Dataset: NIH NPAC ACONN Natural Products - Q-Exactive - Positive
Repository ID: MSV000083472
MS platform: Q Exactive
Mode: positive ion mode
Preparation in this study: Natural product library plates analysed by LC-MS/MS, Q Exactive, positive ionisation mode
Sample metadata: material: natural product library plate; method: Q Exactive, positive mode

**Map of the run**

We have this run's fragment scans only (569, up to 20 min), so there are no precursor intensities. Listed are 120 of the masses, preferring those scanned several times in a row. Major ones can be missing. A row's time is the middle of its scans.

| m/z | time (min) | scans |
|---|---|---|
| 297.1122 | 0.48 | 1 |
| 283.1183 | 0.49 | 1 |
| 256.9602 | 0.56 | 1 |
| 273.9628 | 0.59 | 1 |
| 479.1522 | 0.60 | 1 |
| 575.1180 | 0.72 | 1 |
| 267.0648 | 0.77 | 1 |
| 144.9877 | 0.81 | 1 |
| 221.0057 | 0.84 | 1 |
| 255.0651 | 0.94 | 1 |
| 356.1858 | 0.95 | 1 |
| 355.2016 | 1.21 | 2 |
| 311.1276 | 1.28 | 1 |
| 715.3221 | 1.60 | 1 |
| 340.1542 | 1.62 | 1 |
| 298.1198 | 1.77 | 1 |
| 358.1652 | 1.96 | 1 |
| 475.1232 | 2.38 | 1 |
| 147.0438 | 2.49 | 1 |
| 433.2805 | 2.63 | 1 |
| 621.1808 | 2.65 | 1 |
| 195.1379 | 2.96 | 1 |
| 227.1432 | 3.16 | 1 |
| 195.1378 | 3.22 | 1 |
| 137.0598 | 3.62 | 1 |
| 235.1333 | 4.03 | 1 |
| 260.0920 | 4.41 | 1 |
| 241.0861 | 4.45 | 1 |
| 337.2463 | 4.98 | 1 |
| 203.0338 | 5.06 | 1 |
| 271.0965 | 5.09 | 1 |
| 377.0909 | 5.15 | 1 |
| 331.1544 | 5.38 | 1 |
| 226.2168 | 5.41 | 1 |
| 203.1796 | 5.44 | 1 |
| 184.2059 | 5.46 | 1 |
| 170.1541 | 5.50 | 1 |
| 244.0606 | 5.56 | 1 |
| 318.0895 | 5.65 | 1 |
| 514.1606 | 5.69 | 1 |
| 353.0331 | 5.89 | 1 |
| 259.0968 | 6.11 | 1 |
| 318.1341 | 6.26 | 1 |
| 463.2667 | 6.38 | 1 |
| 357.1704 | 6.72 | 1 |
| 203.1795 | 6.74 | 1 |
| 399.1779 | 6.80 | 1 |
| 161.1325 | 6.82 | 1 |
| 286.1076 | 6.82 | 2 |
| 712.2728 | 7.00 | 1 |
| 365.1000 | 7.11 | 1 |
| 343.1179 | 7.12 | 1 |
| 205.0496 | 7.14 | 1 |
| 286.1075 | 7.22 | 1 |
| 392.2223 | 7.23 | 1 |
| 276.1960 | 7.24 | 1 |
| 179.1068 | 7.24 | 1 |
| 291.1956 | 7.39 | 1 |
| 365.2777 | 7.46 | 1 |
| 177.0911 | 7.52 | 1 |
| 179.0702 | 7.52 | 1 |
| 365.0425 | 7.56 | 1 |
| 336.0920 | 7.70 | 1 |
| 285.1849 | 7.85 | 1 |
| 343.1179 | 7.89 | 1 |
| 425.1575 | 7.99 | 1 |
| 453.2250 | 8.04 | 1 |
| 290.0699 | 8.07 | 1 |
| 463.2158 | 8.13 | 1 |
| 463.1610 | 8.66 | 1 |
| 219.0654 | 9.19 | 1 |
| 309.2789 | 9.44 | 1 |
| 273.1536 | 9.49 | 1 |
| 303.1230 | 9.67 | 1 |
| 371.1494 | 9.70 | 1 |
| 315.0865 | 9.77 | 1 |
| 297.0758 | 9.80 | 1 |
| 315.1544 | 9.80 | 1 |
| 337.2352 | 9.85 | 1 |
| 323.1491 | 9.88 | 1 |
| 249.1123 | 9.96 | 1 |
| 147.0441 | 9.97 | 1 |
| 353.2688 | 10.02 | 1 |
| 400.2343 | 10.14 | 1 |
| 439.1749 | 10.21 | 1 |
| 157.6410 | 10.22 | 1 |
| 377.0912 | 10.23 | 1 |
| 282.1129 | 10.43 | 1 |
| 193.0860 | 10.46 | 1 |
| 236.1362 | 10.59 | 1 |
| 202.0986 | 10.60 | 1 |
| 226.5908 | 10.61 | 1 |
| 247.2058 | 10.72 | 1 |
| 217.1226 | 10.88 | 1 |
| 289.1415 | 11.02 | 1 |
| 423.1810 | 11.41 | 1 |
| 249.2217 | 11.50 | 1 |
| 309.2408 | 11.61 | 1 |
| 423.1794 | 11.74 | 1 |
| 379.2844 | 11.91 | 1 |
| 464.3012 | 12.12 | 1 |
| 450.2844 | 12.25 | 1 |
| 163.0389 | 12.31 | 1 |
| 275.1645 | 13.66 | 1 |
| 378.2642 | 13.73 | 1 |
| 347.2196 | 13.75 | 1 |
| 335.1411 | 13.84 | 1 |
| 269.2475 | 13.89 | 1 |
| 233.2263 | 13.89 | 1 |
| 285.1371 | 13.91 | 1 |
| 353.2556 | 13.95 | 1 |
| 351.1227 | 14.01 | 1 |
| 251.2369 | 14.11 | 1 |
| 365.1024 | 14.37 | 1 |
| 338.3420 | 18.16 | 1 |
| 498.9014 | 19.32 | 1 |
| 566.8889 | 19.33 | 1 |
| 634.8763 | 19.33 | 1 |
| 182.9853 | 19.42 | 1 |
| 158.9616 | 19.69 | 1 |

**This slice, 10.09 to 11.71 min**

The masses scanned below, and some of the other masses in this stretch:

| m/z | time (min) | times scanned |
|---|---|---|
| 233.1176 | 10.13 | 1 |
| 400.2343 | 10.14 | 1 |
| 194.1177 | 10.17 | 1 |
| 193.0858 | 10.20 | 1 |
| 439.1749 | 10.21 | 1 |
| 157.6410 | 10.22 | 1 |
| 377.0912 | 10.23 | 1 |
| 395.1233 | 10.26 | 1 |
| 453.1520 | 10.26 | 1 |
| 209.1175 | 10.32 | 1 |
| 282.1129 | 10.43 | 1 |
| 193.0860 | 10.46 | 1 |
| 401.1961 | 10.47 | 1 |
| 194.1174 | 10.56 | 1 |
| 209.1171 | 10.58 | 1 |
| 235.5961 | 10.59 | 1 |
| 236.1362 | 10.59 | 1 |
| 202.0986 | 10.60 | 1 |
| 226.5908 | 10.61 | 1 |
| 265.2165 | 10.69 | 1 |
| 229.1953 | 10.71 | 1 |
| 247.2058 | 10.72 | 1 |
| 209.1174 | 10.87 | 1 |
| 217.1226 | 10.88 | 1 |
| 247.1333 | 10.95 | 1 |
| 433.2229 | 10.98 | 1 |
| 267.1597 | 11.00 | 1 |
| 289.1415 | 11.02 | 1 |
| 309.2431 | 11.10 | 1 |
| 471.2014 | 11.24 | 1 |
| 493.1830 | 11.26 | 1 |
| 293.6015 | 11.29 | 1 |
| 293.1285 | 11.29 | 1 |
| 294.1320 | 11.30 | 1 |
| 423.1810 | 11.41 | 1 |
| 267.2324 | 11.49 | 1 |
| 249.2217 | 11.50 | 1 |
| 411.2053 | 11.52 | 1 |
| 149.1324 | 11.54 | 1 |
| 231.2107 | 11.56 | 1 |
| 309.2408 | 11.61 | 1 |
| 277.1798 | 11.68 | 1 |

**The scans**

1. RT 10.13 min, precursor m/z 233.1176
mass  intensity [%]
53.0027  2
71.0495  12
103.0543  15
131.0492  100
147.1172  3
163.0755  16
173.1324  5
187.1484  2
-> Ion formula C14H17O3+; adduct and structure open. Estimated probability 0.99. Likely class: Phenol esters.
Annotated peaks:
- m/z 71.0495 C4H7O+
- m/z 103.0543 C8H7+
- m/z 131.0492 C9H7O+
- m/z 163.0755 C10H11O2+ loss of C4H6O

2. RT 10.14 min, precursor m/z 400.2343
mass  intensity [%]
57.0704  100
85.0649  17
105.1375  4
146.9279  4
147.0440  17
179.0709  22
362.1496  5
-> Low-mass fragments fit 85.0649 C5H9O+, 57.0704 C4H9+.

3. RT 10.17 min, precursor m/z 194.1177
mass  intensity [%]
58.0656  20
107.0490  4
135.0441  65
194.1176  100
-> [M]+ of C11H16NO2; best candidate, uncertain: (4-carboxyphenyl)methyl-trimethylazanium, C[N+](C)(C)Cc1ccc(C(=O)O)cc1. Estimated probability 0.58.
Possible structures for C11H16NO2 [M]+ (probability):
- (4-carboxyphenyl)methyl-trimethylazanium, C[N+](C)(C)Cc1ccc(C(=O)O)cc1, p=0.58
- (3-carboxyphenyl)methyl-trimethylazanium, C[N+](C)(C)Cc1cccc(C(=O)O)c1, p=0.06
- none of these, p=0.36
Annotated peaks:
- m/z 58.0656 C3H8N+
- m/z 107.0490 C7H7O+ loss of C4H9NO
- m/z 135.0441 C8H7O2+ loss of C3H9N
- m/z 194.1176 C11H16NO2+ precursor

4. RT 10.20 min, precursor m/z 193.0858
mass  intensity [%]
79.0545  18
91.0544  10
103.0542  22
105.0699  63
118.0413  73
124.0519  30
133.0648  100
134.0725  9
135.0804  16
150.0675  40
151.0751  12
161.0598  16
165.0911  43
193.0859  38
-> Ion formula C11H13O3+; adduct and structure open. Estimated probability 1.00.
Annotated peaks:
- m/z 79.0545 C6H7+
- m/z 91.0544 C7H7+
- m/z 103.0542 C8H7+ loss of C3H6O3
- m/z 105.0699 C8H9+ loss of C3H4O3
- m/z 118.0413 C8H6O+•
- m/z 124.0519 C7H8O2+•
- m/z 133.0648 C9H9O+ loss of C2H4O2
- m/z 135.0804 C9H11O+ loss of C2H2O2
- m/z 150.0675 C9H10O2+•
- m/z 151.0751 C9H11O2+ loss of C2H2O
- m/z 161.0598 C10H9O2+ loss of CH4O
- m/z 165.0911 C10H13O2+ loss of CO
- m/z 193.0859 C11H13O3+ precursor

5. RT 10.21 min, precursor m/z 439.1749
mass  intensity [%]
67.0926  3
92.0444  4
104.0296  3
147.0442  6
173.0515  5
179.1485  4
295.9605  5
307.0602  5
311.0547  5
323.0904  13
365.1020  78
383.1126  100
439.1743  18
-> C25H27O7+; most likely C25H26O7 as [M+H]+. No structure assigned. Estimated probability 0.95.
Annotated peaks:
- m/z 147.0442 C9H7O2+
- m/z 307.0602 C18H11O5+
- m/z 311.0547 C17H11O6+
- m/z 323.0904 C19H15O5+
- m/z 365.1020 C21H17O6+ loss of C4H10O
- m/z 383.1126 C21H19O7+ loss of C4H8
- m/z 439.1743 C25H27O7+ precursor

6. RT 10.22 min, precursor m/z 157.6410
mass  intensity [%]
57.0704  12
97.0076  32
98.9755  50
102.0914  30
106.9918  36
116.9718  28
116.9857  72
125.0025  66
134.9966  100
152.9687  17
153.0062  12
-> Unassigned.

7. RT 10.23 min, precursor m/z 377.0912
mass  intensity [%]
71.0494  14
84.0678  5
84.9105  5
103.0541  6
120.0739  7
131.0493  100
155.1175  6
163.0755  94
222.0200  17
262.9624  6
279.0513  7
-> Tentative formulas, best first: C16H17N4O5S+, score 0.17. Low-mass fragments fit 155.1175 C8H15N2O+, 103.0541 C8H7+, 71.0494 C4H7O+.

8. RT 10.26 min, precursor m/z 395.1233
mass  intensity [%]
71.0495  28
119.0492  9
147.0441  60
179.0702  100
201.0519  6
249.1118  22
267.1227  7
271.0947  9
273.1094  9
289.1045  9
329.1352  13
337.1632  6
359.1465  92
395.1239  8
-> C18H25ClNaO6+; most likely C18H25ClO6 as [M+Na]+. No structure assigned. Estimated probability 0.95.
Annotated peaks:
- m/z 71.0495 C4H7O+
- m/z 119.0492 C8H7O+
- m/z 147.0441 C9H7O2+
- m/z 179.0702 C10H11O3+
- m/z 249.1118 C14H17O4+
- m/z 267.1227 C14H19O5+
- m/z 289.1045 C14H18NaO5+
- m/z 329.1352 C17H22NaO5+ loss of CH3ClO
- m/z 359.1465 C18H24NaO6+ loss of HCl
- m/z 395.1239 C18H25ClNaO6+ precursor

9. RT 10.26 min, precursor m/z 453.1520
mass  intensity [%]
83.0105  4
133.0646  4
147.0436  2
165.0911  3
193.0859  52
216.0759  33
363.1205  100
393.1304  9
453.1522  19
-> C23H26NaO8+; most likely C23H26O8 as [M+Na]+. No structure assigned. Estimated probability 0.97. Likely class: Benzene and substituted derivatives.
Possible structures for C23H26O8 [M+Na]+ (probability):
- C=CCc1cc(OC)c(OC(CO)C(OC(C)=O)c2ccc3c(c2)OCO3)c(OC)c1 (in silico), p=0.09
- C=CCc1cc(OC)c(OC(C)C(OC(C)=O)c2cc(O)c3c(c2)OCO3)c(OC)c1 (in silico), p=0.04
- C=CCc1cc(OC)c(OC(C)C(OC(C)=O)c2cc3c(cc2O)OCO3)c(OC)c1 (in silico), p=0.03
- none of these, p=0.84
Annotated peaks:
- m/z 133.0646 C9H9O+
- m/z 193.0859 C11H13O3+
- m/z 216.0759 C11H13NaO3+•
- m/z 363.1205 C20H20NaO5+ loss of C3H6O3
- m/z 393.1304 C21H22NaO6+ loss of C2H4O2
- m/z 453.1522 C23H26NaO8+ precursor

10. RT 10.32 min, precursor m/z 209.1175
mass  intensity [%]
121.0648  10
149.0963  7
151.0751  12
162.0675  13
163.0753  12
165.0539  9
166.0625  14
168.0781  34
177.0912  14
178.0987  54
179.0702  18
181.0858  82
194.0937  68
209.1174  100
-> Ion formula C12H17O3+; adduct and structure open. Estimated probability 1.00.
Possible structures (probability):
- alpha-Asarone, CC=Cc1cc(OC)c(OC)cc1OC as [M+H]+, p=0.06
- Isoelemicin, CC=Cc1cc(OC)c(OC)c(OC)c1 as [M+H]+, p=0.06
- 1-(3,4,5-trimethoxyphenyl)propan-2-ol, COc1cc(CC(C)O)cc(OC)c1OC as [M+H-H2O]+ (in silico), p=0.03
- none of these, p=0.85
Annotated peaks:
- m/z 121.0648 C8H9O+ loss of C4H8O2
- m/z 149.0963 C10H13O+ loss of C2H4O2
- m/z 151.0751 C9H11O2+ loss of C3H6O
- m/z 162.0675 C10H10O2+•
- m/z 163.0753 C10H11O2+ loss of C2H6O
- m/z 165.0539 C9H9O3+ loss of C3H8
- m/z 166.0625 C9H10O3+•
- m/z 168.0781 C9H12O3+•
- m/z 177.0912 C11H13O2+ loss of CH4O
- m/z 178.0987 C11H14O2+•
- m/z 179.0702 C10H11O3+ loss of C2H6
- m/z 181.0858 C10H13O3+ loss of C2H4
- m/z 194.0937 C11H14O3+•
- m/z 209.1174 C12H17O3+ precursor

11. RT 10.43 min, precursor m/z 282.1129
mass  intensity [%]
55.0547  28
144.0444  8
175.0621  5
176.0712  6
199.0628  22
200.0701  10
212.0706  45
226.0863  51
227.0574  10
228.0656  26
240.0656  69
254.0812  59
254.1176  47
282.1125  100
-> Best ion formula, uncertain: C17H16NO3+. Estimated probability 0.79.
Annotated peaks:
- m/z 55.0547 C4H7+
- m/z 144.0444 C9H6NO+
- m/z 176.0712 C10H10NO2+
- m/z 199.0628 C12H9NO2+•
- m/z 200.0701 C12H10NO2+ loss of C5H6O
- m/z 212.0706 C13H10NO2+ loss of C4H6O
- m/z 226.0863 C14H12NO2+ loss of C3H4O
- m/z 227.0574 C13H9NO3+•
- m/z 228.0656 C13H10NO3+ loss of C4H6
- m/z 240.0656 C14H10NO3+ loss of C3H6
- m/z 254.0812 C15H12NO3+ loss of C2H4
- m/z 254.1176 C16H16NO2+ loss of CO
- m/z 282.1125 C17H16NO3+ precursor

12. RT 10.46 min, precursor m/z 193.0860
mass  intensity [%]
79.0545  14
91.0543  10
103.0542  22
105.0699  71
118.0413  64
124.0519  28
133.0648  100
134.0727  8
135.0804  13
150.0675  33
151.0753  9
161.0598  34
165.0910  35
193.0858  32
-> Ion formula C11H13O3+; adduct and structure open. Estimated probability 1.00.
Annotated peaks:
- m/z 79.0545 C6H7+
- m/z 91.0543 C7H7+
- m/z 103.0542 C8H7+ loss of C3H6O3
- m/z 105.0699 C8H9+ loss of C3H4O3
- m/z 118.0413 C8H6O+•
- m/z 124.0519 C7H8O2+•
- m/z 133.0648 C9H9O+ loss of C2H4O2
- m/z 135.0804 C9H11O+ loss of C2H2O2
- m/z 150.0675 C9H10O2+•
- m/z 151.0753 C9H11O2+ loss of C2H2O
- m/z 161.0598 C10H9O2+ loss of CH4O
- m/z 165.0910 C10H13O2+ loss of CO
- m/z 193.0858 C11H13O3+ precursor

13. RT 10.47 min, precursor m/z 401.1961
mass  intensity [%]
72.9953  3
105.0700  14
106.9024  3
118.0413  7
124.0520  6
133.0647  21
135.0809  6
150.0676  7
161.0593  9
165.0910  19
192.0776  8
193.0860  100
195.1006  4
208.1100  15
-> Level 2: 2-(4-Allyl-2,6-dimethoxyphenoxy)-1-(3,4,5-trimethoxyphenyl)-1-propanol | C23H30O7 | [M+H-H2O]+ | c1(OC)c(OC)cc(C(O)C(C)Oc2c(OC)cc(CC=C)cc2OC)cc1OC. Belongs to Lignans, neolignans and related compounds.
Annotated peaks:
- m/z 105.0700 C8H9+
- m/z 133.0647 C9H9O+
- m/z 135.0809 C9H11O+
- m/z 161.0593 C10H9O2+
- m/z 165.0910 C10H13O2+
- m/z 193.0860 C11H13O3+ (piece *Oc1c(OC)cc(CC=C)cc1OC)
- m/z 208.1100 C12H16O3+•

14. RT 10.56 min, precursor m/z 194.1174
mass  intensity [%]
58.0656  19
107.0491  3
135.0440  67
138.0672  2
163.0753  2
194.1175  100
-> [M]+ of C11H16NO2; best candidate, uncertain: (4-carboxyphenyl)methyl-trimethylazanium, C[N+](C)(C)Cc1ccc(C(=O)O)cc1. Estimated probability 0.58.
Possible structures for C11H16NO2 [M]+ (probability):
- (4-carboxyphenyl)methyl-trimethylazanium, C[N+](C)(C)Cc1ccc(C(=O)O)cc1, p=0.58
- (3-carboxyphenyl)methyl-trimethylazanium, C[N+](C)(C)Cc1cccc(C(=O)O)c1, p=0.06
- none of these, p=0.36
Annotated peaks:
- m/z 58.0656 C3H8N+
- m/z 107.0491 C7H7O+ loss of C4H9NO
- m/z 135.0440 C8H7O2+ loss of C3H9N
- m/z 194.1175 C11H16NO2+ precursor

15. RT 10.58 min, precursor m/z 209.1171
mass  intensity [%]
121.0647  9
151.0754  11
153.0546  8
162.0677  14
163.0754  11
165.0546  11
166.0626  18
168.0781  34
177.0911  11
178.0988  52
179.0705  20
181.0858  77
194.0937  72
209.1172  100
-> Ion formula C12H17O3+; adduct and structure open. Estimated probability 1.00.
Possible structures (probability):
- alpha-Asarone, CC=Cc1cc(OC)c(OC)cc1OC as [M+H]+, p=0.06
- Isoelemicin, CC=Cc1cc(OC)c(OC)c(OC)c1 as [M+H]+, p=0.06
- 1-(3,4,5-trimethoxyphenyl)propan-2-ol, COc1cc(CC(C)O)cc(OC)c1OC as [M+H-H2O]+ (in silico), p=0.03
- none of these, p=0.85
Annotated peaks:
- m/z 121.0647 C8H9O+ loss of C4H8O2
- m/z 151.0754 C9H11O2+ loss of C3H6O
- m/z 153.0546 C8H9O3+ loss of C4H8
- m/z 162.0677 C10H10O2+•
- m/z 163.0754 C10H11O2+ loss of C2H6O
- m/z 165.0546 C9H9O3+ loss of C3H8
- m/z 166.0626 C9H10O3+•
- m/z 168.0781 C9H12O3+•
- m/z 177.0911 C11H13O2+ loss of CH4O
- m/z 178.0988 C11H14O2+•
- m/z 179.0705 C10H11O3+ loss of C2H6
- m/z 181.0858 C10H13O3+ loss of C2H4
- m/z 194.0937 C11H14O3+•
- m/z 209.1172 C12H17O3+ precursor

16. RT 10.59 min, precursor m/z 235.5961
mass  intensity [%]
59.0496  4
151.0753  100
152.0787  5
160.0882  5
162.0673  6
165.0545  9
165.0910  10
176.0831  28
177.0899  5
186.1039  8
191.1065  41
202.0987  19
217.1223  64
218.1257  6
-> No confident match or formula.

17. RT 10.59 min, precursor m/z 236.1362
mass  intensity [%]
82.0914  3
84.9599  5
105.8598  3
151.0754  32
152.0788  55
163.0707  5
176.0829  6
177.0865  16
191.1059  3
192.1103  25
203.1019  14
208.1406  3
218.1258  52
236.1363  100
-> Ion formula C14H19O3+; adduct and structure open. The selected precursor is its M+1 isotope peak.

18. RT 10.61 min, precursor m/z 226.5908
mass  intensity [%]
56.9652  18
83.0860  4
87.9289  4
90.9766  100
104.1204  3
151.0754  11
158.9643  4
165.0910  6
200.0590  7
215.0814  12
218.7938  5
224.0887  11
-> No annotation.

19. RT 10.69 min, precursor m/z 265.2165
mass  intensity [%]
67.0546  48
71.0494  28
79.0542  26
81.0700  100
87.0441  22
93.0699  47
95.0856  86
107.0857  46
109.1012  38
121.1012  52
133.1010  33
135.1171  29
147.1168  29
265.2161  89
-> Ion formula C17H29O2+; adduct and structure open. Estimated probability 1.00. Likely class: Fatty Acyls.
Annotated peaks:
- m/z 67.0546 C5H7+
- m/z 71.0494 C4H7O+
- m/z 79.0542 C6H7+
- m/z 81.0700 C6H9+
- m/z 87.0441 C4H7O2+
- m/z 93.0699 C7H9+
- m/z 95.0856 C7H11+
- m/z 107.0857 C8H11+
- m/z 109.1012 C8H13+
- m/z 121.1012 C9H13+
- m/z 133.1010 C10H13+
- m/z 135.1171 C10H15+
- m/z 147.1168 C11H15+
- m/z 265.2161 C17H29O2+ precursor

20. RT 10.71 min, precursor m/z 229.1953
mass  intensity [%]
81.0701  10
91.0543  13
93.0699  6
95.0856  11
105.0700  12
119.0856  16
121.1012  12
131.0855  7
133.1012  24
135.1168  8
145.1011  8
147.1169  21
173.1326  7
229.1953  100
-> Ion formula C17H25+; adduct and structure open. Estimated probability 0.98.
Annotated peaks:
- m/z 81.0701 C6H9+
- m/z 91.0543 C7H7+
- m/z 93.0699 C7H9+
- m/z 95.0856 C7H11+
- m/z 105.0700 C8H9+
- m/z 119.0856 C9H11+
- m/z 121.1012 C9H13+
- m/z 131.0855 C10H11+ loss of C7H14
- m/z 133.1012 C10H13+ loss of C7H12
- m/z 135.1168 C10H15+ loss of C7H10
- m/z 145.1011 C11H13+ loss of C6H12
- m/z 147.1169 C11H15+ loss of C6H10
- m/z 173.1326 C13H17+ loss of C4H8
- m/z 229.1953 C17H25+ precursor

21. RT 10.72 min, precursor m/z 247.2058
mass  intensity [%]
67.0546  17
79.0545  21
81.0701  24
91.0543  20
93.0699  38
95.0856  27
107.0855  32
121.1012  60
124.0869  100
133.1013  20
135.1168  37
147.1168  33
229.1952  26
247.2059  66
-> Ion formula C17H27O+; adduct and structure open. Estimated probability 1.00. Likely class: Fatty Acyls.
Annotated peaks:
- m/z 67.0546 C5H7+
- m/z 79.0545 C6H7+
- m/z 81.0701 C6H9+
- m/z 91.0543 C7H7+
- m/z 93.0699 C7H9+
- m/z 95.0856 C7H11+
- m/z 107.0855 C8H11+
- m/z 121.1012 C9H13+
- m/z 133.1013 C10H13+
- m/z 135.1168 C10H15+
- m/z 147.1168 C11H15+
- m/z 229.1952 C17H25+ loss of H2O
- m/z 247.2059 C17H27O+ precursor

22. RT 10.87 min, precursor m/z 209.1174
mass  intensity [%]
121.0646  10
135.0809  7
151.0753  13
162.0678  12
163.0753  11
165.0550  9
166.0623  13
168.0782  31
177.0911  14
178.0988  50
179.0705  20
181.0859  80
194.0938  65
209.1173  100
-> Ion formula C12H17O3+; adduct and structure open. Estimated probability 1.00.
Annotated peaks:
- m/z 121.0646 C8H9O+ loss of C4H8O2
- m/z 135.0809 C9H11O+ loss of C3H6O2
- m/z 151.0753 C9H11O2+ loss of C3H6O
- m/z 162.0678 C10H10O2+•
- m/z 163.0753 C10H11O2+ loss of C2H6O
- m/z 165.0550 C9H9O3+ loss of C3H8
- m/z 166.0623 C9H10O3+•
- m/z 168.0782 C9H12O3+•
- m/z 177.0911 C11H13O2+ loss of CH4O
- m/z 178.0988 C11H14O2+•
- m/z 179.0705 C10H11O3+ loss of C2H6
- m/z 181.0859 C10H13O3+ loss of C2H4
- m/z 194.0938 C11H14O3+•
- m/z 209.1173 C12H17O3+ precursor

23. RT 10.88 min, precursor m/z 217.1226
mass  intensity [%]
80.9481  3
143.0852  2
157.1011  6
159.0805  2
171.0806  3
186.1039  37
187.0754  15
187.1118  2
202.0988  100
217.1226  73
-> Ion formula C14H17O2+; adduct and structure open. Estimated probability 1.00.
Annotated peaks:
- m/z 157.1011 C12H13+ loss of C2H4O2
- m/z 186.1039 C13H14O+•
- m/z 187.0754 C12H11O2+ loss of C2H6
- m/z 202.0988 C13H14O2+•
- m/z 217.1226 C14H17O2+ precursor

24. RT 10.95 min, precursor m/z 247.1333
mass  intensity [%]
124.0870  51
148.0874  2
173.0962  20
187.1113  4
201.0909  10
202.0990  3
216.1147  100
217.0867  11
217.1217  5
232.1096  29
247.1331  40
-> Ion formula C15H19O3+; adduct and structure open. Estimated probability 1.00.
Annotated peaks:
- m/z 173.0962 C12H13O+ loss of C3H6O2
- m/z 187.1113 C13H15O+ loss of C2H4O2
- m/z 201.0909 C13H13O2+ loss of C2H6O
- m/z 216.1147 C14H16O2+•
- m/z 217.0867 C13H13O3+ loss of C2H6
- m/z 217.1217 C14H17O2+ loss of CH2O
- m/z 232.1096 C14H16O3+•
- m/z 247.1331 C15H19O3+ precursor

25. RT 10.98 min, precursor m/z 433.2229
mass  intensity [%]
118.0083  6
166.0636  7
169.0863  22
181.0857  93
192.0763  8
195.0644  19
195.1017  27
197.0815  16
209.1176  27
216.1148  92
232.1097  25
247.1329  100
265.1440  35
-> Neutral formula C24H32O7 ([M+H]+); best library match 3,4-dimethyl-2,5-bis(3,4,5-trimethoxyphenyl)oxolane, SMILES COc1cc(C2OC(c3cc(OC)c(OC)c(OC)c3)C(C)C2C)cc(OC)c1OC. Belongs to Lignans, neolignans and related compounds > Furanoid lignans.
Annotated peaks:
- m/z 169.0863 C9H13O3+ (piece *c1cc(OC)c(OC)c(OC)c1)
- m/z 181.0857 C10H13O3+
- m/z 195.0644 C10H11O4+
- m/z 195.1017 C11H15O3+
- m/z 197.0815 C10H13O4+
- m/z 209.1176 C12H17O3+
- m/z 216.1148 C14H16O2+•
- m/z 232.1097 C14H16O3+•
- m/z 247.1329 C15H19O3+
- m/z 265.1440 C15H21O4+ (piece *C1OC(c2cc(OC)c(OC)c(OC)c2)C(C)C1C)

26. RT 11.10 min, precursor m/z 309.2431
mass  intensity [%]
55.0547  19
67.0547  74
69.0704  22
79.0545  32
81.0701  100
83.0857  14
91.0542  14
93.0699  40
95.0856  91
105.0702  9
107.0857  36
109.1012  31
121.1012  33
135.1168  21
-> Ion formula C19H33O3+; adduct and structure open. Estimated probability 1.00.
Possible structures for C19H34O4 [M+H-H2O]+ (probability):
- Avocadyne Acetate, C#CCCCCCCCCCCCC(O)CC(O)COC(C)=O, p=0.11
- none of these, p=0.89
Annotated peaks:
- m/z 55.0547 C4H7+
- m/z 67.0547 C5H7+
- m/z 69.0704 C5H9+
- m/z 79.0545 C6H7+
- m/z 81.0701 C6H9+
- m/z 83.0857 C6H11+
- m/z 91.0542 C7H7+
- m/z 93.0699 C7H9+
- m/z 95.0856 C7H11+
- m/z 105.0702 C8H9+
- m/z 107.0857 C8H11+
- m/z 109.1012 C8H13+
- m/z 121.1012 C9H13+
- m/z 135.1168 C10H15+

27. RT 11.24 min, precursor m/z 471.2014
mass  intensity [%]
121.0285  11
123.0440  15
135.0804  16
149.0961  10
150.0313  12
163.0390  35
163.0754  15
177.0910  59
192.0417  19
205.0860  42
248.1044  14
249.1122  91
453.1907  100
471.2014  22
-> [M+H]+ of C26H30O8; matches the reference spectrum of CCCCCc1cc2cc(O)cc(Oc3c(O)cc(O)c(C(=O)O)c3CCCCC)c2c(=O)o1. Compound class: Isocoumarins and derivatives.
Annotated peaks:
- m/z 121.0285 C7H5O2+
- m/z 123.0440 C7H7O2+
- m/z 135.0804 C9H11O+
- m/z 149.0961 C10H13O+
- m/z 150.0313 C8H6O3+•
- m/z 163.0390 C9H7O3+
- m/z 163.0754 C10H11O2+
- m/z 177.0910 C11H13O2+
- m/z 192.0417 C10H8O4+•
- m/z 205.0860 C12H13O3+
- m/z 248.1044 C14H16O4+•
- m/z 249.1122 C14H17O4+ (piece *Oc1cc(O)cc2cc(CCCCC)oc(=O)c12)
- m/z 453.1907 C26H29O7+ loss of H2O
- m/z 471.2014 C26H31O8+ precursor

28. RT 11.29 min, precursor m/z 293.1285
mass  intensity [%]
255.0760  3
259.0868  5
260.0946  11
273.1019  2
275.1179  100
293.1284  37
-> C18H17N2O2+; most likely C18H16N2O2 as [M+H]+. No structure assigned. Estimated probability 0.91.
Possible structures for C18H16N2O2 [M+H]+ (probability):
- CCC(O)c1cc(O)c2nccc3c2c1Nc1ccccc1-3 (in silico), p=0.08
- 2-[(8-ethylquinolin-4-yl)amino]benzoic acid, CCc1cccc2c(Nc3ccccc3C(=O)O)ccnc12, p=0.04
- 5-ethyl-3-hydroxy-3-(1H-indol-3-yl)-1H-indol-2-one, CCc1ccc2c(c1)C(O)(c1c[nH]c3ccccc13)C(=O)N2, p=0.03
- none of these, p=0.85
Annotated peaks:
- m/z 259.0868 C17H11N2O+
- m/z 260.0946 C17H12N2O+•
- m/z 275.1179 C18H15N2O+ loss of H2O
- m/z 293.1284 C18H17N2O2+ precursor

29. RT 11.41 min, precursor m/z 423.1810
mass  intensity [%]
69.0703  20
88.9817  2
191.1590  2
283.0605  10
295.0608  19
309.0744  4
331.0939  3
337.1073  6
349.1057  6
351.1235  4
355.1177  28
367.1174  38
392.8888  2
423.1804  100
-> C25H27O6+; most likely C25H26O6 as [M+H]+. No structure assigned. Estimated probability 0.99. Likely class: Isoflavonoids.
Possible structures for C25H26O6 [M+H]+ (probability):
- CC(C)=CCc1cc(-c2coc3cc(O)cc(O)c3c2=O)cc2c1OC(C)(C)C(O)C2, p=0.11
- Lupinisoflavone G, CC(C)=CCc1cc(-c2coc3cc4c(c(O)c3c2=O)CC(C(C)(C)O)O4)ccc1O, p=0.04
- none of these, p=0.85
Annotated peaks:
- m/z 69.0703 C5H9+
- m/z 283.0605 C16H11O5+
- m/z 295.0608 C17H11O5+
- m/z 337.1073 C20H17O5+ loss of C5H10O
- m/z 351.1235 C21H19O5+ loss of C4H8O
- m/z 355.1177 C20H19O6+ loss of C5H8
- m/z 367.1174 C21H19O6+ loss of C4H8
- m/z 423.1804 C25H27O6+ precursor

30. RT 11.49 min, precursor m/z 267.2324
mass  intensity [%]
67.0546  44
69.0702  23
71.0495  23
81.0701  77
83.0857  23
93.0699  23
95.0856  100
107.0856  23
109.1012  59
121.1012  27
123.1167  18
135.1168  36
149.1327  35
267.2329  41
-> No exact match. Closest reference: FA 18:2;O ([M+H-H2O]+ 279.2319), shifted by -12.0000 (-C). That gives C17H31O2+. The link is tentative.
Annotated peaks:
- m/z 67.0546 C5H7+
- m/z 69.0702 C5H9+
- m/z 71.0495 C4H7O+
- m/z 81.0701 C6H9+
- m/z 83.0857 C6H11+
- m/z 93.0699 C7H9+
- m/z 95.0856 C7H11+
- m/z 107.0856 C8H11+
- m/z 109.1012 C8H13+
- m/z 121.1012 C9H13+
- m/z 123.1167 C9H15+
- m/z 135.1168 C10H15+
- m/z 149.1327 C11H17+
- m/z 267.2329 C17H31O2+ precursor

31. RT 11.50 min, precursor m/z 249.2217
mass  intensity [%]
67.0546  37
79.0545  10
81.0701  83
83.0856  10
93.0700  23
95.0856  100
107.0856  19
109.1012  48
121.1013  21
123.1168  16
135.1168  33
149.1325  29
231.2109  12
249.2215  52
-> Ion formula C17H29O+; adduct and structure open. Estimated probability 1.00.
Annotated peaks:
- m/z 67.0546 C5H7+
- m/z 79.0545 C6H7+
- m/z 81.0701 C6H9+
- m/z 83.0856 C6H11+
- m/z 93.0700 C7H9+
- m/z 95.0856 C7H11+
- m/z 107.0856 C8H11+
- m/z 109.1012 C8H13+
- m/z 121.1013 C9H13+
- m/z 123.1168 C9H15+
- m/z 135.1168 C10H15+
- m/z 149.1325 C11H17+
- m/z 231.2109 C17H27+ loss of H2O
- m/z 249.2215 C17H29O+ precursor

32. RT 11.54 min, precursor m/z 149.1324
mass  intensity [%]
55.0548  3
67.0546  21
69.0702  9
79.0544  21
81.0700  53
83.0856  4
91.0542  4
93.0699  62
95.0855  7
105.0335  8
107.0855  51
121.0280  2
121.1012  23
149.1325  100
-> Ion formula C11H17+; adduct and structure open. Estimated probability 1.00.
Annotated peaks:
- m/z 55.0548 C4H7+ loss of C7H10
- m/z 67.0546 C5H7+ loss of C6H10
- m/z 69.0702 C5H9+ loss of C6H8
- m/z 79.0544 C6H7+ loss of C5H10
- m/z 81.0700 C6H9+ loss of C5H8
- m/z 83.0856 C6H11+ loss of C5H6
- m/z 91.0542 C7H7+ loss of C4H10
- m/z 93.0699 C7H9+ loss of C4H8
- m/z 95.0855 C7H11+ loss of C4H6
- m/z 107.0855 C8H11+ loss of C3H6
- m/z 121.1012 C9H13+ loss of C2H4
- m/z 149.1325 C11H17+ precursor

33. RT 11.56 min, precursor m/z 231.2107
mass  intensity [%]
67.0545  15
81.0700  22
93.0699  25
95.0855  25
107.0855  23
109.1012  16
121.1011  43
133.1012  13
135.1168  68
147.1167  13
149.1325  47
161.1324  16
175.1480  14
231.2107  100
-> Ion formula C17H27+; adduct and structure open. Estimated probability 1.00.
Annotated peaks:
- m/z 67.0545 C5H7+
- m/z 81.0700 C6H9+
- m/z 93.0699 C7H9+
- m/z 95.0855 C7H11+
- m/z 107.0855 C8H11+
- m/z 109.1012 C8H13+
- m/z 121.1011 C9H13+
- m/z 133.1012 C10H13+ loss of C7H14
- m/z 135.1168 C10H15+ loss of C7H12
- m/z 147.1167 C11H15+ loss of C6H12
- m/z 149.1325 C11H17+ loss of C6H10
- m/z 161.1324 C12H17+ loss of C5H10
- m/z 175.1480 C13H19+ loss of C4H8
- m/z 231.2107 C17H27+ precursor

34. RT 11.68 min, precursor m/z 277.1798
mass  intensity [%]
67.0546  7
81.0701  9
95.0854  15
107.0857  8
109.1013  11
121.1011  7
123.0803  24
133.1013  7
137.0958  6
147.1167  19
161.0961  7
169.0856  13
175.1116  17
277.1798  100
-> C17H25O3+; most likely C17H24O3 as [M+H]+. No structure assigned. Estimated probability 0.89.
Possible structures for C17H24O3 [M+H]+ (probability):
- CCC(C)C=C(C)C=C(C)c1oc(=O)c(C)c(O)c1C (in silico), p=0.16
- Acrepyrone A, CC=C(C)CC(C)=CC(C)c1cc(=O)c(C)c(OC)o1, p=0.03
- CC=C(C)C=C(C)CCc1oc(OC)c(C)c(=O)c1C, p=0.03
- none of these, p=0.78
Annotated peaks:
- m/z 67.0546 C5H7+
- m/z 81.0701 C6H9+
- m/z 95.0854 C7H11+
- m/z 107.0857 C8H11+
- m/z 109.1013 C8H13+
- m/z 121.1011 C9H13+
- m/z 123.0803 C8H11O+
- m/z 133.1013 C10H13+
- m/z 137.0958 C9H13O+
- m/z 147.1167 C11H15+
- m/z 161.0961 C11H13O+
- m/z 169.0856 C9H13O3+
- m/z 175.1116 C12H15O+
- m/z 277.1798 C17H25O3+ precursor

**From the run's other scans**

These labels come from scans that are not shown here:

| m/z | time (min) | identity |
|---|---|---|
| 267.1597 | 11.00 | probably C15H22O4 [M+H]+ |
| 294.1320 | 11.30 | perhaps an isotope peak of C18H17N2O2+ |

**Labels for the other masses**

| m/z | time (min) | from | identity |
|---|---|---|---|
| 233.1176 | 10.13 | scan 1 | C14H17O3+ |
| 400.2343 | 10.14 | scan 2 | unknown |
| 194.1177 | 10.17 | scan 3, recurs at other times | tentatively (4-carboxyphenyl)methyl-trimethylazanium, C11H16NO2 [M]+, usually a lab contaminant (perhaps background, or a peak's tail) |
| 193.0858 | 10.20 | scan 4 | C11H13O3+ |
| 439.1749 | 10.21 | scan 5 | probably C25H26O7 [M+H]+ |
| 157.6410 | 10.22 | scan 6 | unknown |
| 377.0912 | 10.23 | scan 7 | unknown |
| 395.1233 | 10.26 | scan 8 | probably C18H25ClO6 [M+Na]+ |
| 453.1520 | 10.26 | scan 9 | probably C23H26O8 [M+Na]+ |
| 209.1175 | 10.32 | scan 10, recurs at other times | C12H17O3+ (perhaps background, or a peak's tail) |
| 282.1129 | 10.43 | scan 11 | tentatively C17H16NO3+ |
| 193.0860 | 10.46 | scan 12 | C11H13O3+ |
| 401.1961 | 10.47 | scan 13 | putatively 2-(4-Allyl-2,6-dimethoxyphenoxy)-1-(3,4,5-trimethoxyphenyl)-1-propanol, C23H30O7 [M+H-H2O]+ |
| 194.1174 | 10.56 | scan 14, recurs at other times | tentatively (4-carboxyphenyl)methyl-trimethylazanium, C11H16NO2 [M]+, usually a lab contaminant (perhaps background, or a peak's tail) |
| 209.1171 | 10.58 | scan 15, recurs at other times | C12H17O3+ (perhaps background, or a peak's tail) |
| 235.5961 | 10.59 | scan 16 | unknown |
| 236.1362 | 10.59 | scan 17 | perhaps an isotope peak of C14H19O3+ |
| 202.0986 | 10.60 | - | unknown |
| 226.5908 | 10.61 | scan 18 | unknown |
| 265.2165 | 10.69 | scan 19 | C17H29O2+ |
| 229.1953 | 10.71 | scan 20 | C17H25+ |
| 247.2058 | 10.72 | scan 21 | C17H27O+ |
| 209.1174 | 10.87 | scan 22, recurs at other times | C12H17O3+ (perhaps background, or a peak's tail) |
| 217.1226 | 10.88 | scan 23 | C14H17O2+ |
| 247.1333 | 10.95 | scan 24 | C15H19O3+ |
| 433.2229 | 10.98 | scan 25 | putatively 3,4-dimethyl-2,5-bis(3,4,5-trimethoxyphenyl)oxolane, C24H32O7 [M+H]+ |
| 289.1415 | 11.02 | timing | probably [M+Na]+ of the molecule that gives 267.1597 (C15H22O4) |
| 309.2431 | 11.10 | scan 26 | C19H33O3+ |
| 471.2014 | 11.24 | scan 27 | putatively CCCCCc1cc2cc(O)cc(Oc3c(O)cc(O)c(C(=O)O)c3CCCCC)c2c(=O)o1, C26H30O8 [M+H]+ |
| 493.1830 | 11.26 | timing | probably [M+Na]+ of the molecule that gives 471.2014 (C26H30O8) |
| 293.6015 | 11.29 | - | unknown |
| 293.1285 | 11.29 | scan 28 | probably C18H16N2O2 [M+H]+ |
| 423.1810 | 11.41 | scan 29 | probably C25H26O6 [M+H]+ |
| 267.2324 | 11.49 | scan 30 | C17H31O2+ |
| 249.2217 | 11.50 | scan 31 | C17H29O+ |
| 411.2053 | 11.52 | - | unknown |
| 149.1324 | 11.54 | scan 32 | C11H17+ |
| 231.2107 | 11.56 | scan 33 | C17H27+ |
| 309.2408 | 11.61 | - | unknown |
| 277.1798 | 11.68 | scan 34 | probably C17H24O3 [M+H]+ |

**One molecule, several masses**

- At 11.00 min, 2 masses probably come from one molecule, C15H22O4: 267.1597 [M+H]+ and 289.1415 [M+Na]+.
- At 11.24 min, 2 masses probably come from one molecule, putatively CCCCCc1cc2cc(O)cc(Oc3c(O)cc(O)c(C(=O)O)c3CCCCC)c2c(=O)o1 (C26H30O8): 471.2014 [M+H]+ and 493.1830 [M+Na]+.